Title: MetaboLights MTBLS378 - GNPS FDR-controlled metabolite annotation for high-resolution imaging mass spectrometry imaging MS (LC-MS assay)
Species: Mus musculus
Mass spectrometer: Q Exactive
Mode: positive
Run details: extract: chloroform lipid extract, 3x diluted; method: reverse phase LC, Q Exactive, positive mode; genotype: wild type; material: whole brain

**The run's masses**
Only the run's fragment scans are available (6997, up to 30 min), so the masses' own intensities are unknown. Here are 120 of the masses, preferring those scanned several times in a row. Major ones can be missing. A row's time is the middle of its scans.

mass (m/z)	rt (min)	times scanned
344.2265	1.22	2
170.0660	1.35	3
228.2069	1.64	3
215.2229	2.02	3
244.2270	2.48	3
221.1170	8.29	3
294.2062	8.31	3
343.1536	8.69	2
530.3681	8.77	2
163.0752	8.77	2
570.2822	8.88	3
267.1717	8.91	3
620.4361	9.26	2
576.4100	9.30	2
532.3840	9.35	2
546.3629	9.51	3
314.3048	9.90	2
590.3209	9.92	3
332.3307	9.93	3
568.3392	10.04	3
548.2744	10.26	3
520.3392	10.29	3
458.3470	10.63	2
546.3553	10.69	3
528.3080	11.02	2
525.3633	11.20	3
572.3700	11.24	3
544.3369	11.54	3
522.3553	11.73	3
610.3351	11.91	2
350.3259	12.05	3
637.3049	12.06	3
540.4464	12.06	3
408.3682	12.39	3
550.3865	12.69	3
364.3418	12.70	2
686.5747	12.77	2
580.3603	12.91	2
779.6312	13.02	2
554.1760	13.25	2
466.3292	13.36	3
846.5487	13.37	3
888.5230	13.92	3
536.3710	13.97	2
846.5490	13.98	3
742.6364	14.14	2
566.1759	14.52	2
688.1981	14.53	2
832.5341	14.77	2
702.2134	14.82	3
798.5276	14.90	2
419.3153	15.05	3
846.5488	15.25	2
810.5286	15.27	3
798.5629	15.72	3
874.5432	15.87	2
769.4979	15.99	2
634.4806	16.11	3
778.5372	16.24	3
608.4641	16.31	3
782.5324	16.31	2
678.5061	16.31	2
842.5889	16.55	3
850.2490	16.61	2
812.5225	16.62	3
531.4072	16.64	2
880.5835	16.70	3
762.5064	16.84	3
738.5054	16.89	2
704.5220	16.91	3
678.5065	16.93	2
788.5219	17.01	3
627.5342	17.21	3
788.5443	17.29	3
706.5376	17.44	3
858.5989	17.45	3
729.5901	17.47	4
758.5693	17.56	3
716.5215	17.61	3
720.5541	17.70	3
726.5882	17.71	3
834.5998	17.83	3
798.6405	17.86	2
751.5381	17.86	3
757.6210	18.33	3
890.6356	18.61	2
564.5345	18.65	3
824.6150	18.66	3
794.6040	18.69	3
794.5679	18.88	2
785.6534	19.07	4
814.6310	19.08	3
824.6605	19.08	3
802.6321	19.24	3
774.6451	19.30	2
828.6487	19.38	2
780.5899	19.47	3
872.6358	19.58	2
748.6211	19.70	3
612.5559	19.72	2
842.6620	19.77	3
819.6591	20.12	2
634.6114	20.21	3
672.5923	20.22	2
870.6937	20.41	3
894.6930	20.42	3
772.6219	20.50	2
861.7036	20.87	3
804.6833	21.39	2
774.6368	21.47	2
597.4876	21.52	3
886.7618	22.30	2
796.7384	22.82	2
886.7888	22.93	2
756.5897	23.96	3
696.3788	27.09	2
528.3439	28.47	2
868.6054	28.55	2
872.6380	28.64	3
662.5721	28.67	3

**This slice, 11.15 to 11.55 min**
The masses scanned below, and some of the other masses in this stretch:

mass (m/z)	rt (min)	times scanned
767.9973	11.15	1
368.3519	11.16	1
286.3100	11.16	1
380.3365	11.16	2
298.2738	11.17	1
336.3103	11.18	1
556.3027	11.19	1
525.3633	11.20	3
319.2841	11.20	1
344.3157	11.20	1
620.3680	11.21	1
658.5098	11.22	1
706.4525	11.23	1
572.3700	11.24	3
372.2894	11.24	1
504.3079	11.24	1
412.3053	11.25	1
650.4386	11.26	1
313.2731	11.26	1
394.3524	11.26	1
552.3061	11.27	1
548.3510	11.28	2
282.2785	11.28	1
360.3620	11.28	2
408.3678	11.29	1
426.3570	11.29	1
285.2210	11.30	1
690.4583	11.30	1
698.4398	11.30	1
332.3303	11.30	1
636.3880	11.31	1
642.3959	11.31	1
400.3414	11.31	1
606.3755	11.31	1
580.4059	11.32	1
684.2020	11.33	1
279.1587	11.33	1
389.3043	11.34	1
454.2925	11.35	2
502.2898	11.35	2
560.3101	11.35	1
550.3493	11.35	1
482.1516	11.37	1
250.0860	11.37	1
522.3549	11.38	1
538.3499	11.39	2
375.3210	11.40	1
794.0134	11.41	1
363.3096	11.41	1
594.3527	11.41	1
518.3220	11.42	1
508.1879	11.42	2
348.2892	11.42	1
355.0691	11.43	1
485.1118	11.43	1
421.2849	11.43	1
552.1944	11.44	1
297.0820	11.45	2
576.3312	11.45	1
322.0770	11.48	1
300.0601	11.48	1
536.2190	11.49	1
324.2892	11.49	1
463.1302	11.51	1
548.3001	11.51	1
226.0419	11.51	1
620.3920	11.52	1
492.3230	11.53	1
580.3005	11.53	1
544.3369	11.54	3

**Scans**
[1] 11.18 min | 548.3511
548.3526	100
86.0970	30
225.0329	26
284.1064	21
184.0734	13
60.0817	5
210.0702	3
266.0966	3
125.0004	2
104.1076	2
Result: By mass alone: 104.1076 C5H14NO+, 86.0970 C5H12N+. Formula: undetermined. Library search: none.

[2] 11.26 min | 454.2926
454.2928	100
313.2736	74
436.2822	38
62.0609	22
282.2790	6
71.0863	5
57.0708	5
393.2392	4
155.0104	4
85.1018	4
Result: Level 3: LPE 16:0 | C21H44NO7P | [M+H]+.
Peak assignments:
  454.2928 = C21H45NO7P+ (precursor)
  436.2822 = C21H43NO6P+ (loss of H2O)
  155.0104 = C3H8O5P+
  85.1018 = C6H13+
  71.0863 = C5H11+
  62.0609 = C2H8NO+
  57.0708 = C4H9+

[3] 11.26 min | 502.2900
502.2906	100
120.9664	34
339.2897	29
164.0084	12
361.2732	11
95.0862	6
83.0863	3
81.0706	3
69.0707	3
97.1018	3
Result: Ion formula C23H46NNaO7P+; adduct and structure open.
Peak assignments:
  502.2906 = C23H46NNaO7P+ (precursor)
  361.2732 = C21H38NaO3+
  164.0084 = C2H8NNaO4P+
  97.1018 = C7H13+
  95.0862 = C7H11+
  83.0863 = C6H11+
  81.0706 = C6H9+
  69.0707 = C5H9+

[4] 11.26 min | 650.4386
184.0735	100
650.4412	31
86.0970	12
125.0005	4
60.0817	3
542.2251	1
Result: [M]+ of PC 25:1;O, C33H65NO9P.
Peak assignments:
  650.4412 = C33H65NO9P+ (precursor)
  86.0970 = C5H12N+

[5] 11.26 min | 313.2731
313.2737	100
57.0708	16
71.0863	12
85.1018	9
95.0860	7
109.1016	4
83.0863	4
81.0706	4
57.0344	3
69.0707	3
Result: Probably MG 16:0, C19H38O4, as [M+H-H2O]+.
Peak assignments:
  313.2737 = C19H37O3+ (precursor)
  109.1016 = C8H13+
  95.0860 = C7H11+
  85.1018 = C6H13+
  83.0863 = C6H11+
  81.0706 = C6H9+
  71.0863 = C5H11+
  69.0707 = C5H9+
  57.0708 = C4H9+
  57.0344 = C3H5O+

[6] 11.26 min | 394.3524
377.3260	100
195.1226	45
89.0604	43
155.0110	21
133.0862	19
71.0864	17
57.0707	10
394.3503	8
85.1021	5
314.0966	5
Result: Likely formula C21H44O5 ([M+NH4]+, ion C21H48NO5+).
Ranked candidates for C21H44O5 [M+NH4]+:
  2-[2-[2-(2-tridecoxyethoxy)ethoxy]ethoxy]ethanol, CCCCCCCCCCCCCOCCOCCOCCOCCO (0.13)
  2-[2-[2-[2-(11-methyldodecoxy)ethoxy]ethoxy]ethoxy]ethanol, CC(C)CCCCCCCCCCOCCOCCOCCOCCO (0.03)
  not listed (0.84)
Peak assignments:
  394.3503 = C21H48NO5+ (precursor)
  195.1226 = C8H19O5+
  85.1021 = C6H13+
  71.0864 = C5H11+
  57.0707 = C4H9+

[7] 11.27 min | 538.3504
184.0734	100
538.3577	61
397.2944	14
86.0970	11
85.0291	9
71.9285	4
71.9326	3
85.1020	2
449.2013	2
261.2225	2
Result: By mass alone: 86.0970 C5H12N+, 85.0291 C4H5O2+. Formula: undetermined. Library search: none.

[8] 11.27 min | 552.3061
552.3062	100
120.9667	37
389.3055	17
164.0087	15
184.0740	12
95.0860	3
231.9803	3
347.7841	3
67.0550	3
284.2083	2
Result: Ion formula probably C27H48NNaO7P+.
Peak assignments:
  552.3062 = C27H48NNaO7P+ (precursor)
  164.0087 = C2H8NNaO4P+
  95.0860 = C7H11+
  67.0550 = C5H7+

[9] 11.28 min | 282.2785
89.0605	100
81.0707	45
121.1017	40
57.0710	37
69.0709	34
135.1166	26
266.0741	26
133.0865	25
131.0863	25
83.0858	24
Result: Ion formula C18H36NO+; adduct and structure open.
Peak assignments:
  135.1166 = C10H15+
  121.1017 = C9H13+
  83.0858 = C6H11+
  81.0707 = C6H9+
  69.0709 = C5H9+
  57.0710 = C4H9+

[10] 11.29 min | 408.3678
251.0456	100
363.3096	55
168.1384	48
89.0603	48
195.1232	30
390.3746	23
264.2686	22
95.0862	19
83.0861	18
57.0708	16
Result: By mass alone: 95.0862 C7H11+, 89.0603 C4H9O2+, 83.0861 C6H11+. Often a marker: 89.0603 (polyethylene glycol unit); isomers are possible. Formula: undetermined. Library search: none.

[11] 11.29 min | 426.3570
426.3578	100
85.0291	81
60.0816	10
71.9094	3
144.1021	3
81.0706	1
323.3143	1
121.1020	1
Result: [M+H]+ of CAR 18:1, C25H47NO4 (rule-based lipid annotation). The chain is known only by its carbons and double bonds.
Peak assignments:
  426.3578 = C25H48NO4+ (precursor)
  85.0291 = C4H5O2+
  60.0816 = C3H10N+

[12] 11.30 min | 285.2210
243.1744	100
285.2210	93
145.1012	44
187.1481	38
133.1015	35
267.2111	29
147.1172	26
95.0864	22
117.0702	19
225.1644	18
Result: Ion formula C20H29O+; adduct and structure open. Class: Prenol lipids.
Peak assignments:
  285.2210 = C20H29O+ (precursor)
  267.2111 = C20H27+ (loss of H2O)
  243.1744 = C17H23O+ (loss of C3H6)
  225.1644 = C17H21+ (loss of C3H8O)
  187.1481 = C14H19+ (loss of C6H10O)
  147.1172 = C11H15+
  145.1012 = C11H13+
  133.1015 = C10H13+
  117.0702 = C9H9+
  95.0864 = C7H11+

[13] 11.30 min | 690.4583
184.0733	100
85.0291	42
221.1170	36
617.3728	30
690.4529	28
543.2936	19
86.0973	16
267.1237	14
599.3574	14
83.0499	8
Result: By mass alone: 86.0973 C5H12N+, 85.0291 C4H5O2+, 83.0499 C5H7O+. Formula: undetermined. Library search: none.

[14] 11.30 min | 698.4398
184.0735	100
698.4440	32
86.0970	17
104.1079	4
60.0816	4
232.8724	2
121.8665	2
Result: By mass alone: 86.0970 C5H12N+. Ranked ion formulas (unconfirmed): C37H65NO9P+, score 0.37. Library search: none.

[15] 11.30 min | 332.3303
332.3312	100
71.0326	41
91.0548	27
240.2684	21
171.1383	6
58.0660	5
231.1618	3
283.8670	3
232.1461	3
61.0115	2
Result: Ion formula C23H42N+; adduct and structure open.

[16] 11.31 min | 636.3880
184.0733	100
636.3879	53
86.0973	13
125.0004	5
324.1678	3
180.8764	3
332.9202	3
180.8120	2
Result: Ion formula probably C31H59NO10P+.
Peak assignments:
  636.3879 = C31H59NO10P+ (precursor)
  125.0004 = C2H6O4P+
  86.0973 = C5H12N+

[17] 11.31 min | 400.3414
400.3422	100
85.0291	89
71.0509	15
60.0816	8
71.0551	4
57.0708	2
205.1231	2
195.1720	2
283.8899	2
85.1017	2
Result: Ion formula C23H46NO4+; adduct and structure open.
Peak assignments:
  400.3422 = C23H46NO4+ (precursor)
  85.0291 = C4H5O2+
  60.0816 = C3H10N+

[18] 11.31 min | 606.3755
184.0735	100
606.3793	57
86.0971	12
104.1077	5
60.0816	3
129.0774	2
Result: Tentatively the lipid PC 22:2;O (C30H56NO9P, [M+H]+).
Peak assignments:
  606.3793 = C30H57NO9P+ (precursor)
  104.1077 = C5H14NO+
  86.0971 = C5H12N+

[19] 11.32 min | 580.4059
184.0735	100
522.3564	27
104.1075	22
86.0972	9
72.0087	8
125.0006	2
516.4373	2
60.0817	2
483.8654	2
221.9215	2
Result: Ion formula probably C28H59N3O7P+.
Peak assignments:
  522.3564 = C26H53NO7P+ (loss of C2H6N2)
  104.1075 = C5H14NO+
  86.0972 = C5H12N+
  72.0087 = C2H2NO2+

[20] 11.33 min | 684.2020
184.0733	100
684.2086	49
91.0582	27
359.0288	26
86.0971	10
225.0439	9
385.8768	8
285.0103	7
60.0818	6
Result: Reads as siloxane background ion. This scan alone may not settle the call.

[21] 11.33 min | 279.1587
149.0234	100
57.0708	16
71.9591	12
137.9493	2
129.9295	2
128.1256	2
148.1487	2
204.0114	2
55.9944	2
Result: Tentatively Dibutyl phthalate, CCCCOC(=O)c1ccccc1C(=O)OCCCC or a related isomer (C16H22O4, [M+H]+).
Peak assignments:
  149.0234 = C8H5O3+
  57.0708 = C4H9+

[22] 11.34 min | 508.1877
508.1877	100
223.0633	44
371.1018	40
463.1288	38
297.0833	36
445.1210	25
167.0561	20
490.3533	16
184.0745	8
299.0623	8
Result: Formula: undetermined. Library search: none.

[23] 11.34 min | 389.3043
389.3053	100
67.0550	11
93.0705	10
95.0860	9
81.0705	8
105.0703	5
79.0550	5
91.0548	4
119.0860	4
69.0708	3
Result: Ion formula C25H41O3+; adduct and structure open.
Peak assignments:
  389.3053 = C25H41O3+ (precursor)
  119.0860 = C9H11+
  105.0703 = C8H9+
  95.0860 = C7H11+
  93.0705 = C7H9+
  91.0548 = C7H7+
  81.0705 = C6H9+
  79.0550 = C6H7+
  69.0708 = C5H9+
  67.0550 = C5H7+

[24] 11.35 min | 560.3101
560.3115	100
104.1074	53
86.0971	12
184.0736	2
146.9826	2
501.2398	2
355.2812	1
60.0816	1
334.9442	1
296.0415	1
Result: Probably LPC 18:1, C26H52NO7P, as [M+K]+.
Peak assignments:
  560.3115 = C26H52KNO7P+ (precursor)
  104.1074 = C5H14NO+
  86.0971 = C5H12N+

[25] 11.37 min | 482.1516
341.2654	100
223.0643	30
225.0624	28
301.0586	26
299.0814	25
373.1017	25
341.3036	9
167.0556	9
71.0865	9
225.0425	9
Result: By mass alone: 71.0865 C5H11+. Formula: undetermined. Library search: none.

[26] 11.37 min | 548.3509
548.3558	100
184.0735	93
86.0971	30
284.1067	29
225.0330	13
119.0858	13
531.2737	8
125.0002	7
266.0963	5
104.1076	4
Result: By mass alone: 119.0858 C9H11+, 86.0971 C5H12N+. Formula: undetermined. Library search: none.

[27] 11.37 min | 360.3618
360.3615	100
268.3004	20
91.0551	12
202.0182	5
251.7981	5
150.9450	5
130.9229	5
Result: Ranked ion formulas (unconfirmed): C25H46N+, score 0.56. Assuming C25H46N+: fragments: 268.3004 C18H38N+, 91.0551 C7H7+. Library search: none.

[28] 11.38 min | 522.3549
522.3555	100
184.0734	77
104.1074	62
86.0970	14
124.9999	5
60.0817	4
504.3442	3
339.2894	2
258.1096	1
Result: Appears at about the same time as scan 24, and the two masses fit one molecule, C26H52NO7P, as [M+K]+ there and [M+H]+ here. Level 3: LPC 18:1 | C26H52NO7P | [M+H]+.
Peak assignments:
  522.3555 = C26H53NO7P+ (precursor)
  124.9999 = C2H6O4P+
  104.1074 = C5H14NO+
  86.0970 = C5H12N+
  60.0817 = C3H10N+

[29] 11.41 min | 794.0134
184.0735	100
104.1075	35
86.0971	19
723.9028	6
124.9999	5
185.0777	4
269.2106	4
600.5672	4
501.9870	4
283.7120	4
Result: By mass alone: 104.1075 C5H14NO+, 86.0971 C5H12N+. Often a marker: 104.1075 (choline); isomers are possible. Formula: undetermined. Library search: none.

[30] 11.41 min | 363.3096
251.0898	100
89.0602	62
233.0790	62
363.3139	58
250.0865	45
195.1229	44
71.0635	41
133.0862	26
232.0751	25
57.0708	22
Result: Ion formula probably C20H43O5+. Some main peaks are unassigned, so the spectrum may be mixed.

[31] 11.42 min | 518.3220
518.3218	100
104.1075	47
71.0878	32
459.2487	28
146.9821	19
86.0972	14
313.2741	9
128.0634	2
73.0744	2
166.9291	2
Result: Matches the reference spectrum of LPC 16:0: C24H50NO7P, ion [M+Na]+.
Peak assignments:
  518.3218 = C24H50NNaO7P+ (precursor)
  459.2487 = C21H41NaO7P+ (loss of C3H9N)
  313.2741 = C19H37O3+
  146.9821 = C2H5NaO4P+
  104.1075 = C5H14NO+
  86.0972 = C5H12N+

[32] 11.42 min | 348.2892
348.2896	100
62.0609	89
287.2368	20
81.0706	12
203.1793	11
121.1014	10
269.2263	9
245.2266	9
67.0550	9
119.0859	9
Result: N-acylethanolamine; NAE 20:4; C22H37NO2; [M+H]+.
Peak assignments:
  348.2896 = C22H38NO2+ (precursor)
  245.2266 = C18H29+
  203.1793 = C15H23+
  121.1014 = C9H13+
  119.0859 = C9H11+
  81.0706 = C6H9+
  67.0550 = C5H7+
  62.0609 = C2H8NO+

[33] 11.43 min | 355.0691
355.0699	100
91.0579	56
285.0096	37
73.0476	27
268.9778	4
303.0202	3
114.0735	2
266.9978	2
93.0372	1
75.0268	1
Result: Reads as siloxane background ion.

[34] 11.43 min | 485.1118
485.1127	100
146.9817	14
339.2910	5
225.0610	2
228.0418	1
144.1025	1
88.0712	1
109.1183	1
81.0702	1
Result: Ion formula C23H21F3N2NaO3S+; adduct and structure open. Another ion of the same compound would help confirm this.
Peak assignments:
  485.1127 = C23H21F3N2NaO3S+ (precursor)
  225.0610 = C9H9F3N2Na+
  146.9817 = C4N2NaO3+
  144.1025 = C7H14NO2+
  81.0702 = C6H9+

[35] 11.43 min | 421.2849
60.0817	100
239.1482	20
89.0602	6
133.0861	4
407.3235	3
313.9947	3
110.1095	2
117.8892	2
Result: By mass alone: 89.0602 C4H9O2+, 60.0817 C3H10N+. Ranked ion formulas (unconfirmed): C27H37N2O2+, score 0.59. Top candidate: [M+H]+ of C27H36N2O2. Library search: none.

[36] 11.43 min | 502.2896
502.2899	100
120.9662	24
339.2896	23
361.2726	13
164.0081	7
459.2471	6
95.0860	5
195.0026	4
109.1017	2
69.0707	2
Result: Ion formula C23H46NNaO7P+; adduct and structure open.
Peak assignments:
  502.2899 = C23H46NNaO7P+ (precursor)
  361.2726 = C21H38NaO3+
  164.0081 = C2H8NNaO4P+
  109.1017 = C8H13+
  95.0860 = C7H11+
  69.0707 = C5H9+

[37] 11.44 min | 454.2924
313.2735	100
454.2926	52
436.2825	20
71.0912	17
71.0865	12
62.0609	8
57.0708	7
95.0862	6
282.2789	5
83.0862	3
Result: lysophosphatidylethanolamine; LPE 16:0; C21H44NO7P; [M+H]+.
Peak assignments:
  454.2926 = C21H45NO7P+ (precursor)
  436.2825 = C21H43NO6P+ (loss of H2O)
  95.0862 = C7H11+
  71.0865 = C5H11+
  62.0609 = C2H8NO+
  57.0708 = C4H9+

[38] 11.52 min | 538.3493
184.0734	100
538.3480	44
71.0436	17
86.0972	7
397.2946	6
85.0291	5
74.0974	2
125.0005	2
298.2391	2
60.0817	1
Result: Likely formula C26H52NO8P ([M+H]+, ion C26H53NO8P+). Class: Glycerophospholipids.
Peak assignments:
  538.3480 = C26H53NO8P+ (precursor)
  86.0972 = C5H12N+
  85.0291 = C4H5O2+

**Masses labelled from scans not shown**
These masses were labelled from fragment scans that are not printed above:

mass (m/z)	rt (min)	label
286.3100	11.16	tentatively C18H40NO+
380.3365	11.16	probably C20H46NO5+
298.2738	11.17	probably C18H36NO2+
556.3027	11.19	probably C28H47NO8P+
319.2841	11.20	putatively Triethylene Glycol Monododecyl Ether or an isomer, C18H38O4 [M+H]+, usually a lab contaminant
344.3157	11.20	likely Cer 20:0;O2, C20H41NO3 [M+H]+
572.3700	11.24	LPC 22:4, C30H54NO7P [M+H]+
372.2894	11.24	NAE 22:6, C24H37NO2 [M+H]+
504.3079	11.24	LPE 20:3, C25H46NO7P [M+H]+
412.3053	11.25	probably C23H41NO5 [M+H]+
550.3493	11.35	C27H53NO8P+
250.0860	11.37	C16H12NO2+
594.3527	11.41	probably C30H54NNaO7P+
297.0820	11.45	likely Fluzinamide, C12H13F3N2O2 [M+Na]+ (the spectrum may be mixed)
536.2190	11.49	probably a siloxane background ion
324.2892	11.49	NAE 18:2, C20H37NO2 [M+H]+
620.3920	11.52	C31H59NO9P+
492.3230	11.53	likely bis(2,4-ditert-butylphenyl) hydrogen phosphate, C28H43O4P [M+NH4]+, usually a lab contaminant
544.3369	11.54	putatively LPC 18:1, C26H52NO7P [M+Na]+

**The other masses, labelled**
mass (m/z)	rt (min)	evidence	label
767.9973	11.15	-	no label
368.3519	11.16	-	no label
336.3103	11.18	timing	probably [M+NH4]+ of the molecule that gives 319.2841 (putatively Triethylene Glycol Monododecyl Ether or an isomer), usually a lab contaminant
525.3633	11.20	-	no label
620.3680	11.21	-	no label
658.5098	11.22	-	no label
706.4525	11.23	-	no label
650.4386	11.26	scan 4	PC 25:1;O, C33H65NO9P [M]+
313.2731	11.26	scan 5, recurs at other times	likely MG 16:0, C19H38O4 [M+H-H2O]+ (perhaps background, or a peak's tail)
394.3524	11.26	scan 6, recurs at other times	probably C21H44O5 [M+NH4]+ (perhaps background, or a peak's tail)
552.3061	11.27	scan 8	tentatively C27H48NNaO7P+
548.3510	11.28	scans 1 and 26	no label
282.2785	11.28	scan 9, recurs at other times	C18H36NO+ (perhaps background, or a peak's tail)
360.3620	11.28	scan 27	no label
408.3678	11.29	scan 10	no label
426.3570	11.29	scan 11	CAR 18:1, C25H47NO4 [M+H]+
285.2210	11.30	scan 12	C20H29O+
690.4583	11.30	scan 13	no label
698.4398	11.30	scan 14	no label
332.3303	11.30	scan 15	probably C23H42N+
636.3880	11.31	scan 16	tentatively C31H59NO10P+
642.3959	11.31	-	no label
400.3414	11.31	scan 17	C23H46NO4+
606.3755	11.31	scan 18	tentatively PC 22:2;O, C30H56NO9P [M+H]+
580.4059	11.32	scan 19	tentatively C28H59N3O7P+
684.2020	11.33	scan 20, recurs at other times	probably a siloxane background ion (perhaps background, or a peak's tail)
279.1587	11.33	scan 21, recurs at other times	tentatively Dibutyl phthalate or an isomer, C16H22O4 [M+H]+, usually a lab contaminant (perhaps background, or a peak's tail)
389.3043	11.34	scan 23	C25H41O3+
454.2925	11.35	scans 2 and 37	LPE 16:0, C21H44NO7P [M+H]+
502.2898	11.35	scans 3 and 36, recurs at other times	C23H46NNaO7P+ (perhaps background, or a peak's tail)
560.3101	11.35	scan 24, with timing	probably [M+K]+ of the molecule that gives 522.3549 (LPC 18:1)
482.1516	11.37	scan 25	no label
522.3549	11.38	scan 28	LPC 18:1, C26H52NO7P [M+H]+
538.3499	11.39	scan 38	probably C26H52NO8P [M+H]+
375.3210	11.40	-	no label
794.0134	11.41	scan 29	no label
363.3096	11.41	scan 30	tentatively C20H43O5+ (the spectrum may be mixed)
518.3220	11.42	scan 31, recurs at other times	putatively LPC 16:0, C24H50NO7P [M+Na]+ (perhaps background, or a peak's tail)
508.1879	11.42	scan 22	no label
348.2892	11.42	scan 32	NAE 20:4, C22H37NO2 [M+H]+
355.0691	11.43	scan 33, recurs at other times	probably a siloxane background ion (perhaps background, or a peak's tail)
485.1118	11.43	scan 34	probably C23H21F3N2NaO3S+
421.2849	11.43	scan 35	no label
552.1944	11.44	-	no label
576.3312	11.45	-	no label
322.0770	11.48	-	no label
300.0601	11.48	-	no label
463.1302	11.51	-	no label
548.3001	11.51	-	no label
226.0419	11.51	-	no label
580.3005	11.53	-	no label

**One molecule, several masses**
- At 11.20 min, 2 masses probably come from one molecule, putatively Triethylene Glycol Monododecyl Ether or an isomer (C18H38O4), usually a lab contaminant: 319.2841 [M+H]+ and 336.3103 [M+NH4]+.
- At 11.38 min, 2 masses probably come from one molecule, LPC 18:1 (C26H52NO7P): 522.3549 [M+H]+ and 560.3101 [M+K]+.